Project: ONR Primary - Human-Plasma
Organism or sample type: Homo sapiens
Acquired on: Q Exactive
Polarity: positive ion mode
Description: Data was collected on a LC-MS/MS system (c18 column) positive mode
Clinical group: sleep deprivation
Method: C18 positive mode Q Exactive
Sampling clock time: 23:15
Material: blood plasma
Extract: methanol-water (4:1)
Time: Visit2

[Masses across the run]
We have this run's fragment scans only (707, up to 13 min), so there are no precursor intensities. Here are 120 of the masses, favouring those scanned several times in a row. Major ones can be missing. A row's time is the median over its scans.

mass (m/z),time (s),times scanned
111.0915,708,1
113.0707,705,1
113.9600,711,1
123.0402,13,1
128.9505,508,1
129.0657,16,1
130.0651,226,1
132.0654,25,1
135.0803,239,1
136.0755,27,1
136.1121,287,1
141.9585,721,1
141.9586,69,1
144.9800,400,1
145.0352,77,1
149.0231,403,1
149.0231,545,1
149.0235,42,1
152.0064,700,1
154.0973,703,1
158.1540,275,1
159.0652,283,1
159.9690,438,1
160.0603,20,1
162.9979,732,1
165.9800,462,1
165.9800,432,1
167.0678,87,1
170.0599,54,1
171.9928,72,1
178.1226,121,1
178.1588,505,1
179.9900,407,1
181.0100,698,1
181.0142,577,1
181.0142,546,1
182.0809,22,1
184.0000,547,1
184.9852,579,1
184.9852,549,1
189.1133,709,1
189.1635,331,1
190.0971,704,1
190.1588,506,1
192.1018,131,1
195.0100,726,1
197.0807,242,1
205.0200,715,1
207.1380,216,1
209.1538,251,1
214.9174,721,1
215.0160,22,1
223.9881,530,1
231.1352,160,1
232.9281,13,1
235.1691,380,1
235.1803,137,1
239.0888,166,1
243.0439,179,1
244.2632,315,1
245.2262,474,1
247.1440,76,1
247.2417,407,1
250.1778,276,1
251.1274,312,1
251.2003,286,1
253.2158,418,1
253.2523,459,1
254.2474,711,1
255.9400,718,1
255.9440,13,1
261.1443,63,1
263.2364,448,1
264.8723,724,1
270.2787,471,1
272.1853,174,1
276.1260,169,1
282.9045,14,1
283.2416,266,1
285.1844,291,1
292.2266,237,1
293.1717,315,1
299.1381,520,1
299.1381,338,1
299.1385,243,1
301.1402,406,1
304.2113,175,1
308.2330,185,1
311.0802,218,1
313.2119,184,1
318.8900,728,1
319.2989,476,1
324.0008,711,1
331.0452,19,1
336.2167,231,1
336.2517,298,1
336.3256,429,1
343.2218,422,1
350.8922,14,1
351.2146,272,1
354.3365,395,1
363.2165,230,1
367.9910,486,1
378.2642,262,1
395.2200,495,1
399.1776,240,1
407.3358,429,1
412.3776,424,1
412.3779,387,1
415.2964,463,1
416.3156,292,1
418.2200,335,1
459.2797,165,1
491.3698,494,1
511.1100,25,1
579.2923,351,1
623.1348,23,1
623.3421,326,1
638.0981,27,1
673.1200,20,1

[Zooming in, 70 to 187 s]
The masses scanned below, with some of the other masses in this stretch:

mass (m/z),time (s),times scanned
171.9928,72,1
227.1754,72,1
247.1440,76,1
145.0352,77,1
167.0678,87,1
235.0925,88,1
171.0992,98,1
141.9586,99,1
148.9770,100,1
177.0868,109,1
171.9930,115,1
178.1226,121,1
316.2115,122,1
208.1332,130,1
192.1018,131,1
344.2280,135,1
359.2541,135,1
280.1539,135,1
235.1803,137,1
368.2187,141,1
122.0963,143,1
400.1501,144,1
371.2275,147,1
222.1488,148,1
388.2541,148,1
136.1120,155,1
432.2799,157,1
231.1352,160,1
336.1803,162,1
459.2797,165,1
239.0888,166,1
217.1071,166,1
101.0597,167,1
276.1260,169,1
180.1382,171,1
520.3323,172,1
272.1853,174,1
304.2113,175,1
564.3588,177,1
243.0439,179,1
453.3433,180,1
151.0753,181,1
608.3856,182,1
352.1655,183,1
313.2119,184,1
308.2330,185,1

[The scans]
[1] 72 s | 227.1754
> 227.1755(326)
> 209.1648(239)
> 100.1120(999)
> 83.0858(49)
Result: The ion is C12H23N2O2+. Confidence 1.00.
Fragment ions:
  83.0858 C6H11+ (loss of C6H12N2O2)
  100.1120 C6H14N+ (loss of C6H9NO2)
  209.1648 C12H21N2O+ (loss of H2O)
  227.1755 C12H23N2O2+ precursor

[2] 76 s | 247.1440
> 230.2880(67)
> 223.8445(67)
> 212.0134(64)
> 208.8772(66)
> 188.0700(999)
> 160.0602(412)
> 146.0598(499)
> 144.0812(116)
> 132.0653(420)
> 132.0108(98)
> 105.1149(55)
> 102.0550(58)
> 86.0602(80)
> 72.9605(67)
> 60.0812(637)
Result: The ion is C14H19N2O2+. Confidence 1.00. Likely class: Carboxylic acids and derivatives.
Fragment ions:
  60.0812 C3H10N+ (loss of C11H9NO2)
  86.0602 C4H8NO+ (loss of C10H11NO)
  102.0550 C4H8NO2+ (loss of C10H11N)
  144.0812 C10H10N+ (loss of C4H9NO2)
  146.0598 C9H8NO+ (loss of C5H11NO)
  188.0700 C11H10NO2+ (loss of C3H9N)

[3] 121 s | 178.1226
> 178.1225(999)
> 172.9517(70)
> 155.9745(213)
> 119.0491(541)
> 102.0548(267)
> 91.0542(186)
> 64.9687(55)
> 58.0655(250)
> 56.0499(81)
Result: The ion is C11H16NO+. Confidence 1.00.
Fragment ions:
  56.0499 C3H6N+ (loss of C8H10O)
  58.0655 C3H8N+ (loss of C8H8O)
  91.0542 C7H7+ (loss of C4H9NO)
  119.0491 C8H7O+ (loss of C3H9N)
  178.1225 C11H16NO+ precursor
Candidates for C11H16NO [M]+, with the chance of each:
  29% (2-formylphenyl)methyl-trimethylazanium, C[N+](C)(C)Cc1ccccc1C=O
  17% trimethyl(phenacyl)azanium, C[N+](C)(C)CC(=O)c1ccccc1
  6% trimethyl-(4-methylbenzoyl)azanium, Cc1ccc(C(=O)[N+](C)(C)C)cc1
  5% [(E)-2-(4-hydroxyphenyl)ethenyl]-trimethylazanium, C[N+](C)(C)C=Cc1ccc(O)cc1
  5% (3-formylphenyl)methyl-trimethylazanium, C[N+](C)(C)Cc1cccc(C=O)c1
  38% not listed

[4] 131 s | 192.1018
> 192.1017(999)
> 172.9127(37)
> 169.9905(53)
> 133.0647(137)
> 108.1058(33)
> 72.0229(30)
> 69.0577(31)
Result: Best ion formula, uncertain: C11H14NO2+. Confidence 0.89.
Fragment ions:
  133.0647 C9H9O+ (loss of C2H5NO)
  192.1017 C11H14NO2+ precursor

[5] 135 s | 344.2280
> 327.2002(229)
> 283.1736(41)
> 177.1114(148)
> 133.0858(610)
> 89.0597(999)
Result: Best structure, with high confidence: heptaethylene glycol, OCCOCCOCCOCCOCCOCCOCCO (C14H30O8, [M+NH4]+). Confidence 0.95.
Fragment ions:
  89.0597 C4H9O2+ (*CCOCCO)
  133.0858 C6H13O3+ (*CCOCCOCCO)
  177.1114 C8H17O4+ (*CCOCCOCCOCCO)
  327.2002 C14H31O8+ (loss of NH3)
Candidates for C14H30O8 [M+NH4]+, with the chance of each:
  95% heptaethylene glycol, OCCOCCOCCOCCOCCOCCOCCO
  5% not listed

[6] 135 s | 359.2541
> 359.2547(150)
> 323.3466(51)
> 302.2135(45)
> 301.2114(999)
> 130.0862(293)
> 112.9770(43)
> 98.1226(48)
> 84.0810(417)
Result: Ion C18H35N2O5+, likely [M+H]+ of C18H34N2O5; structure open. Confidence 0.86.
Fragment ions:
  84.0810 C5H10N+
  130.0862 C6H12NO2+
  301.2114 C15H29N2O4+ (loss of C3H6O)
  359.2547 C18H35N2O5+ precursor

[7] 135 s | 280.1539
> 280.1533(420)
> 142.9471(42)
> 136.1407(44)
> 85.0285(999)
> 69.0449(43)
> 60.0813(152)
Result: The ion is C15H22NO4+. Confidence 0.93.
Fragment ions:
  60.0813 C3H10N+
  85.0285 C4H5O2+ (loss of C11H17NO2)
  280.1533 C15H22NO4+ precursor

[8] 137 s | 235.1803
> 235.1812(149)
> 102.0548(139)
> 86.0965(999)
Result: Ion C14H23N2O+, likely [M+H]+ of C14H22N2O; structure open. Confidence 0.99.
Fragment ions:
  86.0965 C5H12N+ (loss of C9H11NO)
  235.1812 C14H23N2O+ precursor

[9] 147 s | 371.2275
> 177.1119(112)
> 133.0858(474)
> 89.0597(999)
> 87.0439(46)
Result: Best structure, with high confidence: Octaethylene glycol, OCCOCCOCCOCCOCCOCCOCCOCCO (C16H34O9, [M+H]+). Confidence 0.92.
Fragment ions:
  87.0439 C4H7O2+
  89.0597 C4H9O2+ (*CCOCCO)
  133.0858 C6H13O3+ (*CCOCCOCCO)
  177.1119 C8H17O4+ (*CCOCCOCCOCCO)
Candidates for C16H34O9 [M+H]+, with the chance of each:
  92% Octaethylene glycol, OCCOCCOCCOCCOCCOCCOCCOCCO
  8% not listed

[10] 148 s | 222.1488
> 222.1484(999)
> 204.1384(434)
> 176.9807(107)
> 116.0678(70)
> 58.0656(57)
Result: The ion is C13H20NO2+. Confidence 0.97.
Fragment ions:
  58.0656 C3H8N+ (loss of C10H12O2)
  204.1384 C13H18NO+ (loss of H2O)
  222.1484 C13H20NO2+ precursor

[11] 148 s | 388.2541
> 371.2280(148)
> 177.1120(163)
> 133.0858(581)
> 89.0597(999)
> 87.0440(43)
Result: Appears at about the same time as scan 9, and the two masses fit one molecule, C16H34O9, as [M+H]+ there and [M+NH4]+ here. Best structure, with high confidence: Octaethylene glycol, OCCOCCOCCOCCOCCOCCOCCOCCO (C16H34O9, [M+NH4]+). Confidence 0.90.
Fragment ions:
  87.0440 C4H7O2+
  89.0597 C4H9O2+ (*CCOCCO)
  133.0858 C6H13O3+ (*CCOCCOCCO)
  177.1120 C8H17O4+ (*CCOCCOCCOCCO)
  371.2280 C16H35O9+ (loss of NH3)
Candidates for C16H34O9 [M+NH4]+, with the chance of each:
  90% Octaethylene glycol, OCCOCCOCCOCCOCCOCCOCCOCCO
  10% not listed

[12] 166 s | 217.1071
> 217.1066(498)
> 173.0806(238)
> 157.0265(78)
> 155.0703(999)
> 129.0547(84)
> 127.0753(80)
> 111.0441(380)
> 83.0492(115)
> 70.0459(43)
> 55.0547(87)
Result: Ion C10H17O5+, likely [M+H]+ of C10H16O5; structure open. Confidence 0.81.
Fragment ions:
  55.0547 C4H7+ (loss of C6H10O5)
  83.0492 C5H7O+ (loss of C5H10O4)
  111.0441 C6H7O2+ (loss of C4H10O3)
  127.0753 C7H11O2+ (loss of C3H6O3)
  129.0547 C6H9O3+ (loss of C4H8O2)
  155.0703 C8H11O3+ (loss of C2H6O2)
  173.0806 C8H13O4+ (loss of C2H4O)
  217.1066 C10H17O5+ precursor

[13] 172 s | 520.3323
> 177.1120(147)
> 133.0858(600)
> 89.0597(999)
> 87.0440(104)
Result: [M+NH4]+, C22H46O12, OCCOCCOCCOCCOCCOCCOCCOCCOCCOCCOCCO, undecaethylene glycol [level 2].
Fragment ions:
  87.0440 C4H7O2+
  89.0597 C4H9O2+ (*CCOCCO)
  133.0858 C6H13O3+ (*CCOCCOCCO)
  177.1120 C8H17O4+ (*CCOCCOCCOCCO)

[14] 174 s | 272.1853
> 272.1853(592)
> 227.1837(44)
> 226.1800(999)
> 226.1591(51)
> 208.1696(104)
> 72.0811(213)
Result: Ion C14H26NO4+, likely [M+H]+ of C14H25NO4; structure open. Confidence 0.92.
Fragment ions:
  72.0811 C4H10N+
  208.1696 C13H22NO+ (loss of CH2O2 + H2O)
  226.1800 C13H24NO2+ (loss of CH2O2)
  272.1853 C14H26NO4+ precursor

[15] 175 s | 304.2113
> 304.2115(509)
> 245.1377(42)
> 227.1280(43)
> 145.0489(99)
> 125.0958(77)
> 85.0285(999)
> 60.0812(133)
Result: Lipid: CAR 8:0;O (C15H29NO5, [M+H]+).
Fragment ions:
  60.0812 C3H10N+
  85.0285 C4H5O2+
  125.0958 C8H13O+ (loss of C7H17NO4)
  145.0489 C6H9O4+ (loss of C9H21NO)
  227.1280 C12H19O4+
  245.1377 C12H21O5+ (loss of C3H9N)
  304.2115 C15H30NO5+ precursor

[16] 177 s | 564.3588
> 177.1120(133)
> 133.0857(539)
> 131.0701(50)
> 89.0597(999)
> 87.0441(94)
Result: Level 3: C24H50O13 | [M+NH4]+ | dodecaethylene glycol or isomer | OCCOCCOCCOCCOCCOCCOCCOCCOCCOCCOCCOCCO.
Fragment ions:
  87.0441 C4H7O2+
  89.0597 C4H9O2+
  131.0701 C6H11O3+
  133.0857 C6H13O3+
  177.1120 C8H17O4+

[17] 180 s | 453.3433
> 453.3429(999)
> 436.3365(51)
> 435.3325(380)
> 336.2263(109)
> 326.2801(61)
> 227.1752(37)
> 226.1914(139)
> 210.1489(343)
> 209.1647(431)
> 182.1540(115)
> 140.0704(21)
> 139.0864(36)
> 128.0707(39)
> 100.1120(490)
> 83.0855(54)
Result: The ion is C24H45N4O4+. Confidence 1.00.
Fragment ions:
  83.0855 C6H11+
  100.1120 C6H14N+
  128.0707 C6H10NO2+
  139.0864 C7H11N2O+
  140.0704 C7H10NO2+
  182.1540 C11H20NO+
  209.1647 C12H21N2O+
  210.1489 C12H20NO2+
  226.1914 C12H24N3O+
  227.1752 C12H23N2O2+
  326.2801 C18H36N3O2+ (loss of C6H9NO2)
  435.3325 C24H43N4O3+ (loss of H2O)
  453.3429 C24H45N4O4+ precursor

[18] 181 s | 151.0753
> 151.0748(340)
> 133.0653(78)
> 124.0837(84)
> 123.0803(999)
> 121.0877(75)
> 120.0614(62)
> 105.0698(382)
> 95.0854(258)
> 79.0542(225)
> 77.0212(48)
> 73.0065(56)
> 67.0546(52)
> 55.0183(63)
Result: The ion is C9H11O2+. Confidence 1.00.
Fragment ions:
  55.0183 C3H3O+ (loss of C6H8O)
  67.0546 C5H7+ (loss of C4H4O2)
  79.0542 C6H7+ (loss of C3H4O2)
  95.0854 C7H11+ (loss of C2O2)
  105.0698 C8H9+ (loss of CH2O2)
  123.0803 C8H11O+ (loss of CO)
  133.0653 C9H9O+ (loss of H2O)
  151.0748 C9H11O2+ precursor

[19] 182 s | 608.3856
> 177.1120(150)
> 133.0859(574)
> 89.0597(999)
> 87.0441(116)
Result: C26H54O14, [M+NH4]+: HO-PEG13-OH or an isomer (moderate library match). OCCOCCOCCOCCOCCOCCOCCOCCOCCOCCOCCOCCOCCO.
Fragment ions:
  87.0441 C4H7O2+
  89.0597 C4H9O2+
  133.0859 C6H13O3+
  177.1120 C8H17O4+

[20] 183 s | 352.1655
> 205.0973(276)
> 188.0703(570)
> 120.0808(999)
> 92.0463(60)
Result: H-phe-trp-oh, NC(Cc1ccccc1)C(=O)NC(Cc1c[nH]c2ccccc12)C(=O)O or a close isomer (C20H21N3O3, [M+H]+). Confidence 0.99.
Fragment ions:
  120.0808 C8H10N+
  188.0703 C11H10NO2+ (loss of C9H12N2O)
  205.0973 C11H13N2O2+ (loss of C9H9NO)

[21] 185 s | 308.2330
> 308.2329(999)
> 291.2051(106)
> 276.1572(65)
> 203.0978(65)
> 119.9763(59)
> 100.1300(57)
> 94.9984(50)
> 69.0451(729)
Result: Ion C17H30N3O2+, likely [M+H]+ of C17H29N3O2; structure open. Confidence 0.79.
Fragment ions:
  69.0451 C3H5N2+
  308.2329 C17H30N3O2+ precursor

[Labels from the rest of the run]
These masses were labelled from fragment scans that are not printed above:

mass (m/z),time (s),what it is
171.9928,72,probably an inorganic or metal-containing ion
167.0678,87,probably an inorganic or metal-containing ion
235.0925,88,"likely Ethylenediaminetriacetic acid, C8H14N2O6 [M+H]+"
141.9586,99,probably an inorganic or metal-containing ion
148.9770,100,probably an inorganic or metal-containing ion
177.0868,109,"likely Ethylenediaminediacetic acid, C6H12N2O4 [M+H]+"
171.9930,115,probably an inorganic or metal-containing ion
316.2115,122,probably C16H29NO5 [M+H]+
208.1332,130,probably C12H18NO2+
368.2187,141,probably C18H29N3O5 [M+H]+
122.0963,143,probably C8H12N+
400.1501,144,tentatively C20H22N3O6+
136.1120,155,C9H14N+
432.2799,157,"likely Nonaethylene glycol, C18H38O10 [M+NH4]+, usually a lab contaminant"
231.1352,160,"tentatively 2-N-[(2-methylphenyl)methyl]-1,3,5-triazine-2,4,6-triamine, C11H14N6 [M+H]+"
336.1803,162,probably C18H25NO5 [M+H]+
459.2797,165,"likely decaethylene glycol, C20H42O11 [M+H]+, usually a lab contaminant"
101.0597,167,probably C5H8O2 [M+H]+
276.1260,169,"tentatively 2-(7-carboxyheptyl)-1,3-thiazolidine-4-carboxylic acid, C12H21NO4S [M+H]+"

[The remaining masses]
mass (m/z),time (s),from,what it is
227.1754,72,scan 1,C12H23N2O2+
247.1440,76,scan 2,C14H19N2O2+
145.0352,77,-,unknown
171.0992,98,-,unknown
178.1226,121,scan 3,C11H16NO+
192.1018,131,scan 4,tentatively C11H14NO2+
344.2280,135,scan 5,"heptaethylene glycol, C14H30O8 [M+NH4]+, usually a lab contaminant"
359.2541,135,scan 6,probably C18H34N2O5 [M+H]+
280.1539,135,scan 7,C15H22NO4+
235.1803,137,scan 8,probably C14H22N2O [M+H]+
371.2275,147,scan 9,"Octaethylene glycol, C16H34O9 [M+H]+, usually a lab contaminant"
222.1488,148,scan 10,C13H20NO2+
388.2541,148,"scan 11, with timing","probably [M+NH4]+ of the molecule that gives 371.2275 (Octaethylene glycol), usually a lab contaminant"
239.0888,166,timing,probably [M+Na]+ of the molecule that gives 217.1071 (C10H16O5)
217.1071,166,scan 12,probably C10H16O5 [M+H]+
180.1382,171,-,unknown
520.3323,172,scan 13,"putatively undecaethylene glycol, C22H46O12 [M+NH4]+, usually a lab contaminant"
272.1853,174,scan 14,probably C14H25NO4 [M+H]+
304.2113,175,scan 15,"CAR 8:0;O, C15H29NO5 [M+H]+"
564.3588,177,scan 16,"tentatively dodecaethylene glycol or an isomer, C24H50O13 [M+NH4]+, usually a lab contaminant"
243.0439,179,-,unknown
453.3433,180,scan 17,C24H45N4O4+
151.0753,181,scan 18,C9H11O2+
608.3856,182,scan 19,"tentatively HO-PEG13-OH or an isomer, C26H54O14 [M+NH4]+, usually a lab contaminant"
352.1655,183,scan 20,"H-phe-trp-oh or an isomer, C20H21N3O3 [M+H]+"
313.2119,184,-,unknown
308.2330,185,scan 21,probably C17H29N3O2 [M+H]+

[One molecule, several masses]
- At 147 s, 2 masses probably come from one molecule, Octaethylene glycol (C16H34O9), usually a lab contaminant: 371.2275 [M+H]+ and 388.2541 [M+NH4]+.
- At 166 s, 2 masses probably come from one molecule, C10H16O5: 217.1071 [M+H]+ and 239.0888 [M+Na]+.